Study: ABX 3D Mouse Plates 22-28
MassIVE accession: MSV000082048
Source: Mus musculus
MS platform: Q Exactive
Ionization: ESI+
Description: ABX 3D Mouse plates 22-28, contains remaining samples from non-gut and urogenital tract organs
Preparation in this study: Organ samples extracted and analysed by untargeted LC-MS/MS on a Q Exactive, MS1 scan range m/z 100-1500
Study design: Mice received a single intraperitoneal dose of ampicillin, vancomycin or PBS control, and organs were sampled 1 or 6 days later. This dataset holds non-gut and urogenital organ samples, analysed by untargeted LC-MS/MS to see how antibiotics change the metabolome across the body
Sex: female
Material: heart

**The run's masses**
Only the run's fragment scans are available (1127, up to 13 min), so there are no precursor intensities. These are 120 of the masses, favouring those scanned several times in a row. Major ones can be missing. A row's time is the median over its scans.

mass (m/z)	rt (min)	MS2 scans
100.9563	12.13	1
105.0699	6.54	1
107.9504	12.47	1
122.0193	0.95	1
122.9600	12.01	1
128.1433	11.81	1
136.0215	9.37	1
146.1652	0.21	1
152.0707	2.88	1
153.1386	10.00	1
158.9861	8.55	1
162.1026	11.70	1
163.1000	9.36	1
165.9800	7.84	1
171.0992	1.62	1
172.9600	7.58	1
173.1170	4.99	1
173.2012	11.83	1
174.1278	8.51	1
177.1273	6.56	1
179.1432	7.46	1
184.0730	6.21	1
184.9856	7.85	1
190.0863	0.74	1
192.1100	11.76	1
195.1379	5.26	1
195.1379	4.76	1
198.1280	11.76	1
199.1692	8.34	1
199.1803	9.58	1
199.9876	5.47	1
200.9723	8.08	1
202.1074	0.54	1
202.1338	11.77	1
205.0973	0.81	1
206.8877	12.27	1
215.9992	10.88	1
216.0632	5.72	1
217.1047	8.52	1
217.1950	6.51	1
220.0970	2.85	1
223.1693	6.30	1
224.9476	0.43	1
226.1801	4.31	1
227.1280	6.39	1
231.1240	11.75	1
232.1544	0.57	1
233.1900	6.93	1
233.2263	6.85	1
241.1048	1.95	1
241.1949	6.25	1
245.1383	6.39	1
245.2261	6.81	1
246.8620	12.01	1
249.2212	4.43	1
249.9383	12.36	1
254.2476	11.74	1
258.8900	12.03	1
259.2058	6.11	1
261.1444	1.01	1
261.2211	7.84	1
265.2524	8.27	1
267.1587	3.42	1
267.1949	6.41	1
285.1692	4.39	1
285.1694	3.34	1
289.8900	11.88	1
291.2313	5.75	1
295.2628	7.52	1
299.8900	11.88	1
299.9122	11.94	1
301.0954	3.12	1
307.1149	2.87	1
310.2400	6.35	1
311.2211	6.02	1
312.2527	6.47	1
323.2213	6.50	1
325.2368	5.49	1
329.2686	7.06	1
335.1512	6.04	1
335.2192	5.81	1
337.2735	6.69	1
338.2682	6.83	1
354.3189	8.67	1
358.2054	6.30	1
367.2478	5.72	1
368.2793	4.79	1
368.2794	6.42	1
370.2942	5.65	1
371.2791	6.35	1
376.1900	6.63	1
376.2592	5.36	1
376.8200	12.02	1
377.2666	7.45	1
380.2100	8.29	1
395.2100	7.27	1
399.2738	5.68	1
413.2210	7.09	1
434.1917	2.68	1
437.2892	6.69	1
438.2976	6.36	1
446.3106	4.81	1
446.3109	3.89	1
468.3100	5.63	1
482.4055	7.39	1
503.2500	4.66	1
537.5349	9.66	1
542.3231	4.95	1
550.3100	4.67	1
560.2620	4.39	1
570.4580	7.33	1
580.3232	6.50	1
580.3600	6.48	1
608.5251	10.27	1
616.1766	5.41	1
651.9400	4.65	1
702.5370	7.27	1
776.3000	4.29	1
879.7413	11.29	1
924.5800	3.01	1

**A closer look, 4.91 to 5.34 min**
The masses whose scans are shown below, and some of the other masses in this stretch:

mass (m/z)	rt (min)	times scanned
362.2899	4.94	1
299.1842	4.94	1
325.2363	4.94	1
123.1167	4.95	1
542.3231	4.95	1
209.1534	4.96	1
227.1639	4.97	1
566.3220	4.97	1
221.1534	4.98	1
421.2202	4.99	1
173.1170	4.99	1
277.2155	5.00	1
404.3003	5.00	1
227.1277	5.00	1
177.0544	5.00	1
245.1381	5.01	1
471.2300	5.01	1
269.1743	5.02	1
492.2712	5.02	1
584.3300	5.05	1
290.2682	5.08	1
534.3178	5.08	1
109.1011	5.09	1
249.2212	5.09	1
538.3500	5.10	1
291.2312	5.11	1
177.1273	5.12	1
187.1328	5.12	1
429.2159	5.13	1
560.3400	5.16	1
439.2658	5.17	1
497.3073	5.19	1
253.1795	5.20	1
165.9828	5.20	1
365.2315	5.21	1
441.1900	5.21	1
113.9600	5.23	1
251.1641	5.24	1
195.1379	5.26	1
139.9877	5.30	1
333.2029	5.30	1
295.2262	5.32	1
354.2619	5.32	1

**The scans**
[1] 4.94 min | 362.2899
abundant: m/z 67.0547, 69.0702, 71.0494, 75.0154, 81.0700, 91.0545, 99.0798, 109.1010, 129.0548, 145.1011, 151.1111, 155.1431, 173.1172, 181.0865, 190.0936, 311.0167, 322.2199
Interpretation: Best ion formula, uncertain: C19H40NO5+.
Annotated peaks:
67.0547: C5H7+
69.0702: C5H9+
71.0494: C4H7O+
81.0700: C6H9+
91.0545: C7H7+
99.0798: C6H11O+
109.1010: C8H13+
129.0548: C6H9O3+
145.1011: C11H13+
151.1111: C10H15O+
155.1431: C10H19O+
173.1172: C9H17O3+
181.0865: C10H13O3+

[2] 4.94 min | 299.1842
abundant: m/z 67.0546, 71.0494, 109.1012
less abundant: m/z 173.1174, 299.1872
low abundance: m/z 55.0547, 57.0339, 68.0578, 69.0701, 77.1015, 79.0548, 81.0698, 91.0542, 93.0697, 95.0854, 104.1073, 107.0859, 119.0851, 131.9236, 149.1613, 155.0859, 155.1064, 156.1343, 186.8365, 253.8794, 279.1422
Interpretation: Tentative formulas, best first: C16H27O5+ 0.33. Small ions: 173.1174 C9H17O3+, 119.0851 C9H11+, 109.1012 C8H13+, 107.0859 C8H11+, 104.1073 C5H14NO+, 95.0854 C7H11+, 91.0542 C7H7+, 71.0494 C4H7O+, 69.0701 C5H9+, 67.0546 C5H7+.

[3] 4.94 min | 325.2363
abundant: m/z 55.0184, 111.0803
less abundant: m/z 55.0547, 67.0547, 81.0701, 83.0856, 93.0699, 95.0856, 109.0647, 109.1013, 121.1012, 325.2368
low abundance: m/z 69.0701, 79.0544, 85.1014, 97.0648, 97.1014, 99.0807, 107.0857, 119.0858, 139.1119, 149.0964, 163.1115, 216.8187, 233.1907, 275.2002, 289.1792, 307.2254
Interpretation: A weak lead: FA 18:3;O2 methyl ester, C19H32O4, [M+H]+. Estimated probability 0.51.
Annotated peaks:
55.0184: C3H3O+
55.0547: C4H7+
67.0547: C5H7+
69.0701: C5H9+
79.0544: C6H7+
81.0701: C6H9+
83.0856: C6H11+
85.1014: C6H13+
93.0699: C7H9+
95.0856: C7H11+
97.0648: C6H9O+
97.1014: C7H13+
99.0807: C6H11O+
107.0857: C8H11+
109.0647: C7H9O+
109.1013: C8H13+
111.0803: C7H11O+
119.0858: C9H11+
121.1012: C9H13+
139.1119: C9H15O+
149.0964: C10H13O+
163.1115: C11H15O+
233.1907: C16H25O+ (loss of C3H8O3)
275.2002: C18H27O2+
325.2368: C19H33O4+ precursor

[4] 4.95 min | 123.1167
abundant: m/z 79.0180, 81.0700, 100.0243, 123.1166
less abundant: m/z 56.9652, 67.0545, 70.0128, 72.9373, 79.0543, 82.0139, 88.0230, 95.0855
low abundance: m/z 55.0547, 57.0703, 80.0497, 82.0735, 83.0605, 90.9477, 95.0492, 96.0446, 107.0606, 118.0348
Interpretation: Ion formula C9H15+; adduct and structure open.

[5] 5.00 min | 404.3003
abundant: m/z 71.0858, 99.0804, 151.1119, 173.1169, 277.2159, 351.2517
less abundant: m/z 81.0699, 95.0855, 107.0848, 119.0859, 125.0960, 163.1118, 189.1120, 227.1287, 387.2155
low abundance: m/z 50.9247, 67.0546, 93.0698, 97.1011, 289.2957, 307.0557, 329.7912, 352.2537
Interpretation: Ion C21H42NO6+, likely [M+NH4]+ of C21H38O6; structure open. Estimated probability 0.87.
Annotated peaks:
67.0546: C5H7+
71.0858: C5H11+
81.0699: C6H9+
93.0698: C7H9+
95.0855: C7H11+
97.1011: C7H13+
99.0804: C6H11O+
107.0848: C8H11+
119.0859: C9H11+
125.0960: C8H13O+
151.1119: C10H15O+
163.1118: C11H15O+
173.1169: C9H17O3+
189.1120: C9H17O4+
277.2159: C18H29O2+

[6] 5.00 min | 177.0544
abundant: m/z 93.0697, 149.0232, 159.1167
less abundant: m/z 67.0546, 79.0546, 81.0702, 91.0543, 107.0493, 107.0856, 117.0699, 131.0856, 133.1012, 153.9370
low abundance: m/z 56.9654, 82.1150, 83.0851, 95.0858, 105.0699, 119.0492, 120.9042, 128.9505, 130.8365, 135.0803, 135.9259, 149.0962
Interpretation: Ion formula C10H9O3+; adduct and structure open. This scan alone may not settle the call. Estimated probability 0.94.
Annotated peaks:
79.0546: C6H7+ (loss of C4H2O3)
91.0543: C7H7+ (loss of C3H2O3)
93.0697: C7H9+ (loss of C3O3)
105.0699: C8H9+ (loss of C2O3)
107.0493: C7H7O+ (loss of C3H2O2)
119.0492: C8H7O+ (loss of C2H2O2)
149.0232: C8H5O3+ (loss of C2H4)
Structure candidates for C10H10O4 [M+H-H2O]+, most likely first:
Monoethyl phthalate, CCOC(=O)c1ccccc1C(=O)O: 16%
not listed: 84%

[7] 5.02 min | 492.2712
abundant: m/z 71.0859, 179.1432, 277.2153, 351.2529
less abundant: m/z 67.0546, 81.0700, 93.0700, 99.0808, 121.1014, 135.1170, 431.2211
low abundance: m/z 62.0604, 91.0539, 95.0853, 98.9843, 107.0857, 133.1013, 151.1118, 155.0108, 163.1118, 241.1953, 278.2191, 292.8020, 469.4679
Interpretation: Best ion formula, uncertain: C23H43NO8P+. Estimated probability 0.69.
Annotated peaks:
62.0604: C2H8NO+
67.0546: C5H7+
71.0859: C5H11+
81.0700: C6H9+
91.0539: C7H7+
93.0700: C7H9+
95.0853: C7H11+
98.9843: H4O4P+
99.0808: C6H11O+
107.0857: C8H11+
121.1014: C9H13+
133.1013: C10H13+
135.1170: C10H15+
151.1118: C10H15O+
155.0108: C3H8O5P+
163.1118: C11H15O+
179.1432: C12H19O+
241.1953: C18H25+
277.2153: C18H29O2+
351.2529: C21H35O4+
431.2211: C21H36O7P+ (loss of C2H7NO)

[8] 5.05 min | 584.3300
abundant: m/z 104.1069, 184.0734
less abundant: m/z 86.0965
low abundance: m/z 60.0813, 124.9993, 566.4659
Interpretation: Small ions: 104.1069 C5H14NO+, 86.0965 C5H12N+. Commonly read as 104.1069 (choline), though other structures fit.

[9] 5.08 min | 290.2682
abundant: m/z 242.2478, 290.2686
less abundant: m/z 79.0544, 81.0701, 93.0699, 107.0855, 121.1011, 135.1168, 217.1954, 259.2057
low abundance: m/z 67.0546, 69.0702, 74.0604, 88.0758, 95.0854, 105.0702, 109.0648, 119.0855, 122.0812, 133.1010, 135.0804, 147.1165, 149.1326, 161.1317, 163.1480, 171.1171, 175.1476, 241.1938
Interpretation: Best ion formula, uncertain: C16H36NO3+. This scan alone may not settle the call. Estimated probability 0.81.
Annotated peaks:
67.0546: C5H7+
69.0702: C5H9+
74.0604: C3H8NO+
79.0544: C6H7+
81.0701: C6H9+
88.0758: C4H10NO+
93.0699: C7H9+
95.0854: C7H11+
105.0702: C8H9+
107.0855: C8H11+
109.0648: C7H9O+
119.0855: C9H11+
121.1011: C9H13+
122.0812: C4H12NO3+
133.1010: C10H13+
135.1168: C10H15+
147.1165: C11H15+
149.1326: C11H17+
242.2478: C15H32NO+ (loss of CH4O2)
290.2686: C16H36NO3+ precursor

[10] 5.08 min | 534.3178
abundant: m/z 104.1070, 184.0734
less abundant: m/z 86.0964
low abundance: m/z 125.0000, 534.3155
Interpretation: Probably PC 18:2, C26H48NO8P, as [M+H]+. Estimated probability 0.71.
Annotated peaks:
86.0964: C5H12N+
104.1070: C5H14NO+
125.0000: C2H6O4P+
184.0734: C5H15NO4P+
534.3155: C26H49NO8P+ precursor

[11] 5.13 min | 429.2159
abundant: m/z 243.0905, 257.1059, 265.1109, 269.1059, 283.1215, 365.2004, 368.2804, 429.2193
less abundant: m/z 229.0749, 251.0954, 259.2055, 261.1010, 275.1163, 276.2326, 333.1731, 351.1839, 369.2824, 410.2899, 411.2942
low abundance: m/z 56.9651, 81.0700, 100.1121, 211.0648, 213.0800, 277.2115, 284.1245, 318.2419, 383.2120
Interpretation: Tentative formulas, best first: C19H33N4O5S+ 0.29. Neutral losses: CH2O2 + H2O to 365.2004. Small ions: 100.1121 C6H14N+, 81.0700 C6H9+.

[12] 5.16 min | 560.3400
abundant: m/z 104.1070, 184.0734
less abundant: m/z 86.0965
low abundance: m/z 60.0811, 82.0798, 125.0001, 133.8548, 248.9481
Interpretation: Tentative formulas, best first: C26H51NNaO10+ 0.38. Small ions: 104.1070 C5H14NO+, 86.0965 C5H12N+. Commonly read as 104.1070 (choline), though other structures fit.

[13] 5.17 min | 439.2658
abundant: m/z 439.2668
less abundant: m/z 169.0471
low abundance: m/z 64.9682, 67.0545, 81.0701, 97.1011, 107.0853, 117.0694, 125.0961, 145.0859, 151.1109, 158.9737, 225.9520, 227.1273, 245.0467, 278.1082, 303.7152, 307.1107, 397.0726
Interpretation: Tentative formulas, best first: C22H40NaO7+ 0.13. Small ions: 145.0859 C7H13O3+, 125.0961 C8H13O+, 117.0694 C9H9+, 107.0853 C8H11+, 97.1011 C7H13+, 81.0701 C6H9+, 67.0545 C5H7+.

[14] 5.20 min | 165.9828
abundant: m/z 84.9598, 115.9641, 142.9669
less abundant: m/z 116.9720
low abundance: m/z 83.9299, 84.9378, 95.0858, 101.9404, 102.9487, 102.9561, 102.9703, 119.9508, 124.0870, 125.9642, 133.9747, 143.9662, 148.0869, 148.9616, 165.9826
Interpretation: Reads as inorganic or metal-containing ion. Estimated probability 0.80.

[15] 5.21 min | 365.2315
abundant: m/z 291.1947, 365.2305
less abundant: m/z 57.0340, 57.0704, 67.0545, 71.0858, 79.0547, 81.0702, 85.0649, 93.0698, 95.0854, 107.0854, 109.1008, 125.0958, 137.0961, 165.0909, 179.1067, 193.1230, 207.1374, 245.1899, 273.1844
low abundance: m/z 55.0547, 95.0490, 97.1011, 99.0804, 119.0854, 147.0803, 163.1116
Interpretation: Best ion formula, uncertain: C21H33O5+. This scan alone may not settle the call. Estimated probability 0.68.
Annotated peaks:
55.0547: C4H7+
57.0340: C3H5O+
57.0704: C4H9+
67.0545: C5H7+
71.0858: C5H11+
79.0547: C6H7+
81.0702: C6H9+
85.0649: C5H9O+
93.0698: C7H9+
95.0490: C6H7O+
95.0854: C7H11+
97.1011: C7H13+
99.0804: C6H11O+
107.0854: C8H11+
109.1008: C8H13+
119.0854: C9H11+
125.0958: C8H13O+
137.0961: C9H13O+
147.0803: C10H11O+
163.1116: C11H15O+
165.0909: C10H13O2+
179.1067: C11H15O2+
193.1230: C12H17O2+
207.1374: C13H19O2+
245.1899: C17H25O+
273.1844: C18H25O2+ (loss of C3H8O3)
291.1947: C18H27O3+ (loss of C3H6O2)
365.2305: C21H33O5+ precursor

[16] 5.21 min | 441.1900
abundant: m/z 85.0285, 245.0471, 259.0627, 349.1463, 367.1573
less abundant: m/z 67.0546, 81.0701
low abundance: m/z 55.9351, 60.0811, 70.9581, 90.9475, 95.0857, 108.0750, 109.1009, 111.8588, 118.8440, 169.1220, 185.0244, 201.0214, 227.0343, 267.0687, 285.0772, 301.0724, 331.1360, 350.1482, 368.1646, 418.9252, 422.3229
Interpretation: Small ions: 109.1009 C8H13+, 95.0857 C7H11+, 85.0285 C4H5O2+, 81.0701 C6H9+, 67.0546 C5H7+. Commonly read as 85.0285 (the acylcarnitine marker), though other structures fit.

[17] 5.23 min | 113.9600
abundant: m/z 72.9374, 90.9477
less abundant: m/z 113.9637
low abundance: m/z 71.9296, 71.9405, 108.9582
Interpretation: Reads as inorganic or metal-containing ion. Estimated probability 0.80.

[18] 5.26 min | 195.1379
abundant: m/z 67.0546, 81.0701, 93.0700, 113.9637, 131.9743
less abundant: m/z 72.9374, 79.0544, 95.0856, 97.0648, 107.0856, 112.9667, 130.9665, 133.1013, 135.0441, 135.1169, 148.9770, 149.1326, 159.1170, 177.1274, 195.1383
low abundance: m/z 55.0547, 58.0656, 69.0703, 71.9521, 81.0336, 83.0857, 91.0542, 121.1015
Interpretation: Ion C12H19O2+, likely [M+H]+ of C12H18O2; structure open. Estimated probability 0.93.
Annotated peaks:
55.0547: C4H7+
67.0546: C5H7+
69.0703: C5H9+
79.0544: C6H7+
81.0336: C5H5O+
81.0701: C6H9+
83.0857: C6H11+
91.0542: C7H7+
93.0700: C7H9+
95.0856: C7H11+
97.0648: C6H9O+ (loss of C6H10O)
107.0856: C8H11+ (loss of C4H8O2)
121.1015: C9H13+ (loss of C3H6O2)
133.1013: C10H13+ (loss of C2H6O2)
135.1169: C10H15+ (loss of C2H4O2)
149.1326: C11H17+ (loss of CH2O2)
159.1170: C12H15+ (loss of 2 H2O)
177.1274: C12H17O+ (loss of H2O)
195.1383: C12H19O2+ precursor

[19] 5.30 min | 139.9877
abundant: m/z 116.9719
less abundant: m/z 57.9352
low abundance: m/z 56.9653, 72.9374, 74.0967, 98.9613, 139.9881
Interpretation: Reads as inorganic or metal-containing ion. Estimated probability 0.80.

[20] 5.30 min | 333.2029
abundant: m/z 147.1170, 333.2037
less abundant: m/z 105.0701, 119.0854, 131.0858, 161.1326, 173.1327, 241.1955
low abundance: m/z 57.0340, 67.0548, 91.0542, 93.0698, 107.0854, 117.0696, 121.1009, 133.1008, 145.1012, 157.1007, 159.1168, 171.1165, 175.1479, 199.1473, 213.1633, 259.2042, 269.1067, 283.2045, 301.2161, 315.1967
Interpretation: Tentative formulas, best first: C18H30NaO4+ 0.13. Small ions: 161.1326 C12H17+, 147.1170 C11H15+, 133.1008 C10H13+, 131.0858 C10H11+, 121.1009 C9H13+, 119.0854 C9H11+, 117.0696 C9H9+, 107.0854 C8H11+, 105.0701 C8H9+, 93.0698 C7H9+, 91.0542 C7H7+, 67.0548 C5H7+, 57.0340 C3H5O+.

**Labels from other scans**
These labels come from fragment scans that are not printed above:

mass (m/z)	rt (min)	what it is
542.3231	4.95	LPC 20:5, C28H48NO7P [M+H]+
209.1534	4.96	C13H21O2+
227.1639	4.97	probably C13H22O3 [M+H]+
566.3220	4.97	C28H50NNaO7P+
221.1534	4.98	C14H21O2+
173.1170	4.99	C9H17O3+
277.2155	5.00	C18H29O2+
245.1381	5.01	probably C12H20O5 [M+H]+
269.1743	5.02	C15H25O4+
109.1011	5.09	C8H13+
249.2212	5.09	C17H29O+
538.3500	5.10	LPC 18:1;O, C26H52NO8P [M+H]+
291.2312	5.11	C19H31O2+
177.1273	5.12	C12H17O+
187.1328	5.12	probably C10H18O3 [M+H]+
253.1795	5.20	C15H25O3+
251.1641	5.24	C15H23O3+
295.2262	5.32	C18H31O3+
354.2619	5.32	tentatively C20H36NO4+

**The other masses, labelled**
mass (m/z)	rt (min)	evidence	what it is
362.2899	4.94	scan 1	tentatively C19H40NO5+
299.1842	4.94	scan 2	unlabelled
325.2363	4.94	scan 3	tentatively FA 18:3;O2 methyl ester, C19H32O4 [M+H]+
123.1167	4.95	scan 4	probably C9H15+
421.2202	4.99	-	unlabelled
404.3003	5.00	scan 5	probably C21H38O6 [M+NH4]+
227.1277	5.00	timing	probably [M+H-H2O]+ of the molecule that gives 245.1381 (C12H20O5)
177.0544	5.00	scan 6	probably C10H9O3+
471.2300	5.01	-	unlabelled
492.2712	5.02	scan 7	tentatively C23H43NO8P+
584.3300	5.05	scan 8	unlabelled
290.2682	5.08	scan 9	tentatively C16H36NO3+
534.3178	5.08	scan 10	likely PC 18:2, C26H48NO8P [M+H]+
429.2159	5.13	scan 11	unlabelled
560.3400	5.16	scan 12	unlabelled
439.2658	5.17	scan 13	unlabelled
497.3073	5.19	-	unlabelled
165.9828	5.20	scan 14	probably an inorganic or metal-containing ion
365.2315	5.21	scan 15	tentatively C21H33O5+
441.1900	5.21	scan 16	unlabelled
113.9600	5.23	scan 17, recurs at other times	probably an inorganic or metal-containing ion (perhaps background, or a peak's tail)
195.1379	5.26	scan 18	probably C12H18O2 [M+H]+
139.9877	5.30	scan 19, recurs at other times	probably an inorganic or metal-containing ion (perhaps background, or a peak's tail)
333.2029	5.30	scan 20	unlabelled

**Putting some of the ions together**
- At 5.01 min, 2 masses probably come from one molecule, C12H20O5: 245.1381 [M+H]+ and 227.1277 [M+H-H2O]+.